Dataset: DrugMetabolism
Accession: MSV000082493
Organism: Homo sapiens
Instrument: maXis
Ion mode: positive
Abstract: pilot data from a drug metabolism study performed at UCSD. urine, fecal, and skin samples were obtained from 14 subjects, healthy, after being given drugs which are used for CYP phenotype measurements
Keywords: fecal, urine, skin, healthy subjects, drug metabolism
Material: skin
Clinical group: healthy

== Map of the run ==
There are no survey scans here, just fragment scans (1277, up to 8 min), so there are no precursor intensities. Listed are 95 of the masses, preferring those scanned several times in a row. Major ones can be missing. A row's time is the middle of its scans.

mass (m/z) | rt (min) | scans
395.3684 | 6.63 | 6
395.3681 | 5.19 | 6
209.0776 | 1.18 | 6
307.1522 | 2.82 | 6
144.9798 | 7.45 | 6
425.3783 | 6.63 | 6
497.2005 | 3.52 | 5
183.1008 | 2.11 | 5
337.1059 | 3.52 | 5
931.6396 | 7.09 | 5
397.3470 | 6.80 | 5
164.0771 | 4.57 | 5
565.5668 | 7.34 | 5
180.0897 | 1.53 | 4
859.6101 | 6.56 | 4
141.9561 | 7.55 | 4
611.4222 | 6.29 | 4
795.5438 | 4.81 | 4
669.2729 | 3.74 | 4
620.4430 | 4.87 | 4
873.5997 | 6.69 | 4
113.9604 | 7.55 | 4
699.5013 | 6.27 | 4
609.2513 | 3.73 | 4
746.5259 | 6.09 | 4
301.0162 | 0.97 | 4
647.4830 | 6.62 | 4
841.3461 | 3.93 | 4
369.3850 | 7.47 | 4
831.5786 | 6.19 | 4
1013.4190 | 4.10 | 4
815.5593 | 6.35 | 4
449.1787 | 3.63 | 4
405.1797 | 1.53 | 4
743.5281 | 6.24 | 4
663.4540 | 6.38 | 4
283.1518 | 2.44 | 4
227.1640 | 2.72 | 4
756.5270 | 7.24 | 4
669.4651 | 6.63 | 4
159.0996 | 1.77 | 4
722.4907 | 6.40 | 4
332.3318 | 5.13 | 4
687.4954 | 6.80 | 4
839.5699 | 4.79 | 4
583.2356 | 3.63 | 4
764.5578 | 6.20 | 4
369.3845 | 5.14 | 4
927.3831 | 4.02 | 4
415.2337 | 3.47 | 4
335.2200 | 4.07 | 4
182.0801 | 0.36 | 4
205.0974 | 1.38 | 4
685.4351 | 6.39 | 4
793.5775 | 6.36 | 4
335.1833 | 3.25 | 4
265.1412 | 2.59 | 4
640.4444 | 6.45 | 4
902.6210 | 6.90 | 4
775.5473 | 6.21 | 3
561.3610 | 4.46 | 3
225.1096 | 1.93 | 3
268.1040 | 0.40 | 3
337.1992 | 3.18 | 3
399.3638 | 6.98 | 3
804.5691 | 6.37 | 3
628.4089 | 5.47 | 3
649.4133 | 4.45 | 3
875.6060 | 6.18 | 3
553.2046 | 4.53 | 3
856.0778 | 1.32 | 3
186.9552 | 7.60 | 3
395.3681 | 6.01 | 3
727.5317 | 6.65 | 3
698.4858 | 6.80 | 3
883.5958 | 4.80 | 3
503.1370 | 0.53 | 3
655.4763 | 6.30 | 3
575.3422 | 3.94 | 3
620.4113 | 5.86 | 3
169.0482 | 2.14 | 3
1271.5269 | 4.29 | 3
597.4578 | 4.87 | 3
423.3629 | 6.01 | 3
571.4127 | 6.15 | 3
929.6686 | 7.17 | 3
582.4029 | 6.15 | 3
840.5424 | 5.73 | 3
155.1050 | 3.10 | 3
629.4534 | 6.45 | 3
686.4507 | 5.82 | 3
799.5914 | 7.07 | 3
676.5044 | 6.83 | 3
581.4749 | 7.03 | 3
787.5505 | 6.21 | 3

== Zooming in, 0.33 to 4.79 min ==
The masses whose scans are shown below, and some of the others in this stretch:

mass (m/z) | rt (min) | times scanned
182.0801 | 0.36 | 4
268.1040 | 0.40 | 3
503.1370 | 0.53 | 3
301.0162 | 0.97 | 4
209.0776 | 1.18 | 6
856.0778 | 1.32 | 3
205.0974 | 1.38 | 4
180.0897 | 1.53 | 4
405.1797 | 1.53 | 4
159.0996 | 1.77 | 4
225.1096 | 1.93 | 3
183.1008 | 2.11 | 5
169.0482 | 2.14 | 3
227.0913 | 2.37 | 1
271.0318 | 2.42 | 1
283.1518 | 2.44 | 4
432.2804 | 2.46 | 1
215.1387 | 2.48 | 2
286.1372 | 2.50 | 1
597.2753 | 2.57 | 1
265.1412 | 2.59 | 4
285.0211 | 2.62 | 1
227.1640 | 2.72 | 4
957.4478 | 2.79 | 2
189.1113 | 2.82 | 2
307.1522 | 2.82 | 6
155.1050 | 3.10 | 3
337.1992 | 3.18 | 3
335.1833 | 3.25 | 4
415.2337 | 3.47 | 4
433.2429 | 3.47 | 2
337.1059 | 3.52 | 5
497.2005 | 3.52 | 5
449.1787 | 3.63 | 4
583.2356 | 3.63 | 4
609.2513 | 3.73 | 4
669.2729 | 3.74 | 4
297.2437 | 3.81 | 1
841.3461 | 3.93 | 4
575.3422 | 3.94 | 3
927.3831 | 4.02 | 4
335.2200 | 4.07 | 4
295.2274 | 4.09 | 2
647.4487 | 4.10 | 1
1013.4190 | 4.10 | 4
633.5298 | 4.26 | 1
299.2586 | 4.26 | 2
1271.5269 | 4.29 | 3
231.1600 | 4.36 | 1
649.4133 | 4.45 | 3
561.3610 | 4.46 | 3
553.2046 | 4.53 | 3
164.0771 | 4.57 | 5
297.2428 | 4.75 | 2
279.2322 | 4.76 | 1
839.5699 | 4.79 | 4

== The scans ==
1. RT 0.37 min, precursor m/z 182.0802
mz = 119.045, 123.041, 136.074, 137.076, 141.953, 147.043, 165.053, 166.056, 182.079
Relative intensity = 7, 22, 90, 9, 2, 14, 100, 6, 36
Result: Tyrosine, C9H11NO3, [M+H]+, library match (level 2). SMILES NC(Cc1ccc(O)cc1)C(=O)O.
Fragment ions: 182.079 C9H12NO3+ precursor; 165.053 C9H9O3+ (loss of NH3); 147.043 C9H7O2+ (loss of H2O + NH3); 136.074 C8H10NO+ (loss of CH2O2)

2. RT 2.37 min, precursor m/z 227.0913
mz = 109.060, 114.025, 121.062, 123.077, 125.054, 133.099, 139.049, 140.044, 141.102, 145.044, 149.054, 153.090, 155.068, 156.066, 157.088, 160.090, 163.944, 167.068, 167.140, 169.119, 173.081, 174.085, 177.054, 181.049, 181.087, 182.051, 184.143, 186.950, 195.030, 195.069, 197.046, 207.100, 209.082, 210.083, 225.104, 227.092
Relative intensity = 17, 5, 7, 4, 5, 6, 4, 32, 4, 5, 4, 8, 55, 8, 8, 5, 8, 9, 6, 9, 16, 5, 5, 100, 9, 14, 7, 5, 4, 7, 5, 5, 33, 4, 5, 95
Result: Likely formula C11H14O5 ([M+H]+, ion C11H15O5+). (p = 0.94).
Structure candidates for C11H14O5 [M+H]+, most likely first: COc1cc(C(=O)CCO)cc(OC)c1O 0.33; 3-hydroxy-1-(2-hydroxy-4,5-dimethoxyphenyl)propan-1-one, COc1cc(O)c(C(=O)CCO)cc1OC 0.15; 3-hydroxy-1-(3-hydroxy-4,5-dimethoxyphenyl)propan-1-one, COc1cc(C(=O)CCO)cc(O)c1OC 0.06; 3-hydroxy-1-(2-hydroxy-4,6-dimethoxyphenyl)propan-1-one, COc1cc(O)c(C(=O)CCO)c(OC)c1 0.03; something else 0.43
Fragment ions: 227.092 C11H15O5+ precursor; 209.082 C11H13O4+ (loss of H2O); 181.087 C10H13O3+ (loss of CH2O2); 181.049 C9H9O4+ (loss of C2H6O); 177.054 C10H9O3+; 173.081 C8H13O4+ (loss of C3H2O); 167.068 C9H11O3+ (loss of C2H4O2); 155.068 C8H11O3+ (loss of C3H4O2); 153.090 C9H13O2+ (loss of C2H2O3)

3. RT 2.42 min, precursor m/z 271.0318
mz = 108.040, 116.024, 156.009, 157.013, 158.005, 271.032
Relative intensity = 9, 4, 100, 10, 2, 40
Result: C9H10N4O2S2, seen as [M+H]+. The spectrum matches sulfamethizole, Cc1nnc(NS(=O)(=O)c2ccc(N)cc2)s1 (MSI level 2).

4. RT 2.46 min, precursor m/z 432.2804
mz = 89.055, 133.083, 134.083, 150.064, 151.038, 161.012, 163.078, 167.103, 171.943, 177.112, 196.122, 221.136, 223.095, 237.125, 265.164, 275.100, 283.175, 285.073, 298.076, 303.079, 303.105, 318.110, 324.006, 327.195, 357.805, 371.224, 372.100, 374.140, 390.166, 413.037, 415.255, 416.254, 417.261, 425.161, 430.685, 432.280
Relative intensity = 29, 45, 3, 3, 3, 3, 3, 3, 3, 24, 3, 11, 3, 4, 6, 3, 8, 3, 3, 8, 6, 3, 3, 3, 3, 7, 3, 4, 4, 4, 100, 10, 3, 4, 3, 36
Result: The ion is C18H42NO10+. Another ion of the same compound would help confirm this. (p = 0.94).
Fragment ions: 432.280 C18H42NO10+ precursor; 415.255 C18H39O10+ (loss of NH3); 371.224 C16H35O9+ (loss of C2H7NO); 283.175 C12H27O7+; 221.136 C10H21O5+; 177.112 C8H17O4+

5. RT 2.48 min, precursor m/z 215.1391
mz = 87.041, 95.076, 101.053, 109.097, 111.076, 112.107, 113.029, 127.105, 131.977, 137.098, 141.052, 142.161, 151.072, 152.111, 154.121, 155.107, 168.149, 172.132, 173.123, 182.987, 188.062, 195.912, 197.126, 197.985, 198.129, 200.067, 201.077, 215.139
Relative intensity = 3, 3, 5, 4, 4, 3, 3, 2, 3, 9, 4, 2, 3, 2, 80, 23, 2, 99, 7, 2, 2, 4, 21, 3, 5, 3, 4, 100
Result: Likely formula C10H18N2O3 ([M+H]+, ion C10H19N2O3+). (p = 0.97).
Structure candidates for C10H18N2O3 [M+H]+, most likely first: Dethiobiotin, CC1NC(=O)NC1CCCCCC(=O)O 0.38; 2-[1-[(carbamoylamino)methyl]cyclohexyl]acetic acid, NC(=O)NCC1(CC(=O)O)CCCCC1 0.16; something else 0.46
Fragment ions: 215.139 C10H19N2O3+ precursor; 197.126 C10H17N2O2+ (loss of H2O); 172.132 C9H18NO2+ (loss of HNCO); 155.107 C9H15O2+ (loss of CH4N2O); 154.121 C9H16NO+ (loss of CH3NO2)

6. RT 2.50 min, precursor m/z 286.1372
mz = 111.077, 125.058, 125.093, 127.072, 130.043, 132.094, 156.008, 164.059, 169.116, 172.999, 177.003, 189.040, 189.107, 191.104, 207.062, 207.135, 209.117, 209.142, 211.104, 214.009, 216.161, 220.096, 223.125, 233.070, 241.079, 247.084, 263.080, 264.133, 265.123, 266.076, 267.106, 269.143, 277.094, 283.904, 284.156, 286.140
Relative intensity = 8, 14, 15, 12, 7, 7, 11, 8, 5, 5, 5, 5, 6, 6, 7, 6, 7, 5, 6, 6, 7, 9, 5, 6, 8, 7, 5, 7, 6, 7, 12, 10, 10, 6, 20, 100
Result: Neutral losses: C2H7N to 241.079, C2H5NO2 to 211.104. No confident formula. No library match.

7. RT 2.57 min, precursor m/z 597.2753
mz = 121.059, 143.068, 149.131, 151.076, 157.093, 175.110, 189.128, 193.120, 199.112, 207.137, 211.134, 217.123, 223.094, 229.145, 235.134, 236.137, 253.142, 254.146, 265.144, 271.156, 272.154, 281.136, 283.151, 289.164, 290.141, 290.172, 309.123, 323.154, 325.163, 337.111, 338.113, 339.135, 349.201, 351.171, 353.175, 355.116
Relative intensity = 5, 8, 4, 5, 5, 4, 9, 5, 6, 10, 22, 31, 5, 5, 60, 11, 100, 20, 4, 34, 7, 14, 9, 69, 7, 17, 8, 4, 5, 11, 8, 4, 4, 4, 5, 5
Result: Likely formula C26H44O15 ([M+H]+, ion C26H45O15+). (p = 0.92).
Fragment ions: 337.111 C13H21O10+; 325.163 C17H25O6+; 309.123 C23H17O+; 289.164 C14H25O6+; 283.151 C15H23O5+; 281.136 C15H21O5+; 271.156 C14H23O5+; 265.144 C15H21O4+; 253.142 C14H21O4+; 235.134 C14H19O3+; 229.145 C12H21O4+; 223.094 C12H15O4+; 217.123 C14H17O2+; 211.134 C12H19O3+; 207.137 C13H19O2+; 199.112 C14H15O+; 193.120 C12H17O2+; 189.128 C13H17O+; 175.110 C12H15O+; 151.076 C9H11O2+; 149.131 C11H17+; 143.068 C7H11O3+

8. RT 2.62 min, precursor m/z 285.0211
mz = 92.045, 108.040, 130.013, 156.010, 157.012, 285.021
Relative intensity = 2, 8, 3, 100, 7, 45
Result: Best structure, with high confidence: Sulfachloropyridazine, Nc1ccc(S(=O)(=O)Nc2ccc(Cl)nn2)cc1 (C10H9ClN4O2S, [M+H]+). (p = 0.91).
Structure candidates for C10H9ClN4O2S [M+H]+, most likely first: Sulfachloropyridazine, Nc1ccc(S(=O)(=O)Nc2ccc(Cl)nn2)cc1 0.91; Sulfaclozine, Nc1ccc(S(=O)(=O)Nc2cncc(Cl)n2)cc1 0.04; something else 0.05
Fragment ions: 285.021 C10H10ClN4O2S+ precursor; 156.010 C6H6NO2S+ (*S(=O)(=O)c1ccc(N)cc1)

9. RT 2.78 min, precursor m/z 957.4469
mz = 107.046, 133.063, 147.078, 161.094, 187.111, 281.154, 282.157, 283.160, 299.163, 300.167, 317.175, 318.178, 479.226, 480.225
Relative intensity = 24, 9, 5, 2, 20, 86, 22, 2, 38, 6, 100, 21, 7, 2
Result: The ion is C50H69O18+. (p = 0.94).
Fragment ions: 317.175 C19H25O4+; 299.163 C19H23O3+; 281.154 C19H21O2+; 187.111 C13H15O+; 133.063 C9H9O+

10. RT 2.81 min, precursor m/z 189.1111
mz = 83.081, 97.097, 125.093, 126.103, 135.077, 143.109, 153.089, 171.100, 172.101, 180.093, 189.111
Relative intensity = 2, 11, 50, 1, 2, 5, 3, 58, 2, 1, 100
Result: Neutral formula C9H16O4 ([M+H]+); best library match Azelaic acid, SMILES C(CCCC(=O)O)CCCC(=O)O. Lipid shorthand: FA 9:1;O2.
Fragment ions: 189.111 C9H17O4+ precursor; 171.100 C9H15O3+ (loss of H2O)

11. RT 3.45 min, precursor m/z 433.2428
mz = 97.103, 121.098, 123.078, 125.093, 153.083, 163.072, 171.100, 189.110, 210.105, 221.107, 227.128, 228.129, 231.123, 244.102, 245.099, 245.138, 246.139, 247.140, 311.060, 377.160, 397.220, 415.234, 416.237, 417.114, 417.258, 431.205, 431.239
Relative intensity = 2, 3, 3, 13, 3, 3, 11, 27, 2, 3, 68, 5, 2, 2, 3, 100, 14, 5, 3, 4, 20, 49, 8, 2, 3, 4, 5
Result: Tentative composition C21H37O9+.
Fragment ions: 415.234 C21H35O8+ (loss of H2O); 397.220 C21H33O7+ (loss of 2 H2O); 245.138 C12H21O5+; 227.128 C12H19O4+; 189.110 C9H17O4+; 171.100 C9H15O3+

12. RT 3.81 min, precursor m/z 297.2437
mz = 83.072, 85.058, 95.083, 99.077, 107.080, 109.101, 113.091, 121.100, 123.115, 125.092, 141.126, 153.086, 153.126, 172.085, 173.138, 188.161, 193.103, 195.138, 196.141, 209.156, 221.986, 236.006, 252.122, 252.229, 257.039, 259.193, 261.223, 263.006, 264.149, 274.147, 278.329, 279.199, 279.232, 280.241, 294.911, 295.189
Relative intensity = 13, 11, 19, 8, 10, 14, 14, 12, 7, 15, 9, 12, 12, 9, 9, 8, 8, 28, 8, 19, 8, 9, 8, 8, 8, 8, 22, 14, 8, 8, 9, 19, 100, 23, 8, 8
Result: The ion is C18H33O3+. (p = 0.97).
Fragment ions: 279.232 C18H31O2+ (loss of H2O); 195.138 C12H19O2+; 153.126 C10H17O+; 141.126 C9H17O+; 123.115 C9H15+; 121.100 C9H13+; 109.101 C8H13+

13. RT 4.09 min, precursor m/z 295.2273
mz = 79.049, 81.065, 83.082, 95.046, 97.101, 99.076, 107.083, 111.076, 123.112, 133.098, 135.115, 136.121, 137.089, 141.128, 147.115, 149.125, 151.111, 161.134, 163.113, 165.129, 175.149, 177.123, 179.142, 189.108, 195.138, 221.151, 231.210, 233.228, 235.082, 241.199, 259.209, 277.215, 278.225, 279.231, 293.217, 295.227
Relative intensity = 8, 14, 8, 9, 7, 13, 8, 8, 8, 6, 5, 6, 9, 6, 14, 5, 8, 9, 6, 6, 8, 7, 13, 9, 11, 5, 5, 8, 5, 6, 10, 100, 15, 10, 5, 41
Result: The ion is C18H31O3+. (p = 1.00).
Fragment ions: 295.227 C18H31O3+ precursor; 277.215 C18H29O2+ (loss of H2O); 231.210 C17H27+ (loss of CH2O2 + H2O); 221.151 C14H21O2+ (loss of C4H10O); 195.138 C12H19O2+; 179.142 C12H19O+; 175.149 C13H19+; 151.111 C10H15O+; 147.115 C11H15+; 141.128 C9H17O+; 135.115 C10H15+; 107.083 C8H11+; 97.101 C7H13+

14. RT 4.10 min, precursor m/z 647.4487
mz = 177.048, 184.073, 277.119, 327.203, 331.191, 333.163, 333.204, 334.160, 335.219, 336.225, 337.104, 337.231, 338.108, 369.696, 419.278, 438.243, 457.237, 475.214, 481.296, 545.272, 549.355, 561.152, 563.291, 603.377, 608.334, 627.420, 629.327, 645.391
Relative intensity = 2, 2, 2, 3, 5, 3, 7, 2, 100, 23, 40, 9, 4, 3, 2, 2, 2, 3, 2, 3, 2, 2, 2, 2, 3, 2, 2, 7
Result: The ion is C36H64NaO8+. (p = 0.98).
Fragment ions: 331.191 C20H27O4+

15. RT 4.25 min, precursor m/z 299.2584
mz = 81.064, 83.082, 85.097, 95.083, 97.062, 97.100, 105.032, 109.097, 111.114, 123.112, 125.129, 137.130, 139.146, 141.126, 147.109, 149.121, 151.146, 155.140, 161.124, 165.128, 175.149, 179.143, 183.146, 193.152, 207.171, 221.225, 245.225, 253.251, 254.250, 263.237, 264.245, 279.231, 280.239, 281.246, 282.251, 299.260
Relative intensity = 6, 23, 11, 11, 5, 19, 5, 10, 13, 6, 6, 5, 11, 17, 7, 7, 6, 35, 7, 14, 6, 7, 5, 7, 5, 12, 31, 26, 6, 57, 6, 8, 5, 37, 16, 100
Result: The ion is C18H35O3+. (p = 1.00).
Structure candidates for C18H34O3 [M+H]+, most likely first: 9-Oxooctadecanoic acid, CCCCCCCCCC(=O)CCCCCCCC(=O)O 0.06; FA 18:1+1O, CCCCCCCCC1OC1CCCCCCCC(=O)O 0.04; 10-Oxooctadecanoic acid, CCCCCCCCC(=O)CCCCCCCCC(=O)O 0.03; something else 0.87
Fragment ions: 299.260 C18H35O3+ precursor; 281.246 C18H33O2+ (loss of H2O); 263.237 C18H31O+ (loss of 2 H2O); 253.251 C17H33O+ (loss of CH2O2); 245.225 C18H29+ (loss of 3 H2O); 221.225 C16H29+ (loss of C2H6O3); 151.146 C11H19+; 141.126 C9H17O+; 97.100 C7H13+

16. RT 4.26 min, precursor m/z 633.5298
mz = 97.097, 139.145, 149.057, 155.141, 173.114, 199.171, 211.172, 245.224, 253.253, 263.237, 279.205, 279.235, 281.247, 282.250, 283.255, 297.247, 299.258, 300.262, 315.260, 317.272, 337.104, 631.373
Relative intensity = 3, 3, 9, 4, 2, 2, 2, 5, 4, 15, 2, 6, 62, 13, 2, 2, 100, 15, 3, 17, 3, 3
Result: The ion is C36H73O8+. (p = 1.00).
Fragment ions: 299.258 C18H35O3+; 281.247 C18H33O2+; 263.237 C18H31O+; 253.253 C17H33O+; 245.224 C18H29+; 155.141 C10H19O+; 149.057 C9H9O2+

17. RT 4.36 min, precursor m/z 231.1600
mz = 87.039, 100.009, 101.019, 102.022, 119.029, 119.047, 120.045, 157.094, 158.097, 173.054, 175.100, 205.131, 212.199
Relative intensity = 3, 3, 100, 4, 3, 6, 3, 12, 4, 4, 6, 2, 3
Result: The ion is C12H23O4+. This scan alone may not settle the call. Some main peaks are unassigned, so the spectrum may be mixed.

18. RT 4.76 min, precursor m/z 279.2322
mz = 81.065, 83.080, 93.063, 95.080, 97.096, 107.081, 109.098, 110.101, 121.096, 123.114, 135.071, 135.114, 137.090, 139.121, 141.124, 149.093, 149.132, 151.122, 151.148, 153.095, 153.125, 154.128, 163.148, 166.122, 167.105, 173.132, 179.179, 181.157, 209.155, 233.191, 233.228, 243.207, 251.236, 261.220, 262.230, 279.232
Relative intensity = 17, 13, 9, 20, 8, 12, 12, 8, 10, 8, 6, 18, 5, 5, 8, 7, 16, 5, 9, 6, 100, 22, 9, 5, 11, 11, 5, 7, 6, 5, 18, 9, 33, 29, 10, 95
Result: The ion is C18H31O2+. (p = 0.98).
Fragment ions: 279.232 C18H31O2+ precursor; 261.220 C18H29O+ (loss of H2O); 251.236 C17H31O+ (loss of CO); 233.228 C17H29+ (loss of CH2O2); 233.191 C16H25O+ (loss of C2H6O); 209.155 C13H21O2+ (loss of C5H10); 181.157 C12H21O+ (loss of C6H10O); 179.179 C13H23+; 167.105 C10H15O2+; 163.148 C12H19+; 153.125 C10H17O+; 151.148 C11H19+; 149.132 C11H17+

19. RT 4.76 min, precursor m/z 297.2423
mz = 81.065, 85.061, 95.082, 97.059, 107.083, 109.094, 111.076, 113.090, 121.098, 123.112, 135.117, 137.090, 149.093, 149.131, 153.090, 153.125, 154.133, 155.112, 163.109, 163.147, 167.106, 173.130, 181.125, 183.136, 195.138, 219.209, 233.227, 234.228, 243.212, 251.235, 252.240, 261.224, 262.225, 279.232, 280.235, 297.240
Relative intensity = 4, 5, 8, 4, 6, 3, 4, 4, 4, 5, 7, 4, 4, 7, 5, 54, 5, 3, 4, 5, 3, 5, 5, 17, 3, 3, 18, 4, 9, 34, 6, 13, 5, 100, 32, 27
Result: Likely formula C18H32O3 ([M+H]+, ion C18H33O3+). (p = 0.85).
Fragment ions: 297.240 C18H33O3+ precursor; 279.232 C18H31O2+ (loss of H2O); 251.235 C17H31O+ (loss of CH2O2); 243.212 C18H27+ (loss of 3 H2O); 233.227 C17H29+ (loss of CH2O2 + H2O); 183.136 C11H19O2+; 163.147 C12H19+; 153.125 C10H17O+; 153.090 C9H13O2+; 149.131 C11H17+; 135.117 C10H15+

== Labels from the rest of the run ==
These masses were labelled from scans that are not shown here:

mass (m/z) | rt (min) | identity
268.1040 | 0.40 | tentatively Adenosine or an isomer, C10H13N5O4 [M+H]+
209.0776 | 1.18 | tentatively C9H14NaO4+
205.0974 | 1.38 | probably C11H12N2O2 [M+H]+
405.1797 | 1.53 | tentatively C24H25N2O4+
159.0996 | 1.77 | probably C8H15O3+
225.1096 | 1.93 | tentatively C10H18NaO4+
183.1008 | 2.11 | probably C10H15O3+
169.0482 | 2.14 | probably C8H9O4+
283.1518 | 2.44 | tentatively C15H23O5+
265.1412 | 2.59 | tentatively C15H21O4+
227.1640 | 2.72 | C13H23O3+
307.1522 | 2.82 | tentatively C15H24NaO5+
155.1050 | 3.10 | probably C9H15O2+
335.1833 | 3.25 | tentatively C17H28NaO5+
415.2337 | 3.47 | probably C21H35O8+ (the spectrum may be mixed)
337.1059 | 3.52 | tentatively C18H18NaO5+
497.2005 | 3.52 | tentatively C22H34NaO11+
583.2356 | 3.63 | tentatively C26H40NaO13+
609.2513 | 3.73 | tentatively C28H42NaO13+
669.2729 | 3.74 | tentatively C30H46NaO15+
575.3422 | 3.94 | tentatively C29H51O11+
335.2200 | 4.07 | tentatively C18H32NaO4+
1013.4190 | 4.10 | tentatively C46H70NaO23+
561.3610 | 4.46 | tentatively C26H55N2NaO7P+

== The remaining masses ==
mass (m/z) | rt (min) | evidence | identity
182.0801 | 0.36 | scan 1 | putatively Tyrosine, C9H11NO3 [M+H]+
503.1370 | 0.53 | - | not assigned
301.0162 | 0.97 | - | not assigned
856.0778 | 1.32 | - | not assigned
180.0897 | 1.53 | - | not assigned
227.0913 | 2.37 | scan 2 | probably C11H14O5 [M+H]+
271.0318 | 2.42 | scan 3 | putatively sulfamethizole, C9H10N4O2S2 [M+H]+, often an added standard
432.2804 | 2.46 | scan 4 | probably C18H42NO10+
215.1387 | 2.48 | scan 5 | probably C10H18N2O3 [M+H]+
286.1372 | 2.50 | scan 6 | not assigned
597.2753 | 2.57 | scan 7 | probably C26H44O15 [M+H]+
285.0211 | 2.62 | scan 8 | Sulfachloropyridazine, C10H9ClN4O2S [M+H]+, often an added standard
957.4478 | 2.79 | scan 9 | C50H69O18+
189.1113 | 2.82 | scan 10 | putatively Azelaic acid, C9H16O4 [M+H]+
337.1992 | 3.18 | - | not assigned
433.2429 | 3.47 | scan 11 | tentatively C21H37O9+
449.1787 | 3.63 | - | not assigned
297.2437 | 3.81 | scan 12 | C18H33O3+
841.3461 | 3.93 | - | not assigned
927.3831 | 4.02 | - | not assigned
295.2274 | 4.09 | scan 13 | C18H31O3+
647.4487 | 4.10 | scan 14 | C36H64NaO8+
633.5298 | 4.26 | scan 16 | C36H73O8+
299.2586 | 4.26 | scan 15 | C18H35O3+
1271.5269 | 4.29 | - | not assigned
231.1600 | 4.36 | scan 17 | probably C12H23O4+ (the spectrum may be mixed)
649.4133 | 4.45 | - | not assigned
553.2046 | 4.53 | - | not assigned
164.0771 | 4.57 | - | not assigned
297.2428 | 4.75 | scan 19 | probably C18H32O3 [M+H]+
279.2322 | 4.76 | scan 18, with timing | probably [M+H-H2O]+ of the molecule that gives 297.2428 (C18H32O3)
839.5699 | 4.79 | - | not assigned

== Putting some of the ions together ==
- At 4.75 min, 2 masses probably come from one molecule, C18H32O3: 297.2428 [M+H]+ and 279.2322 [M+H-H2O]+.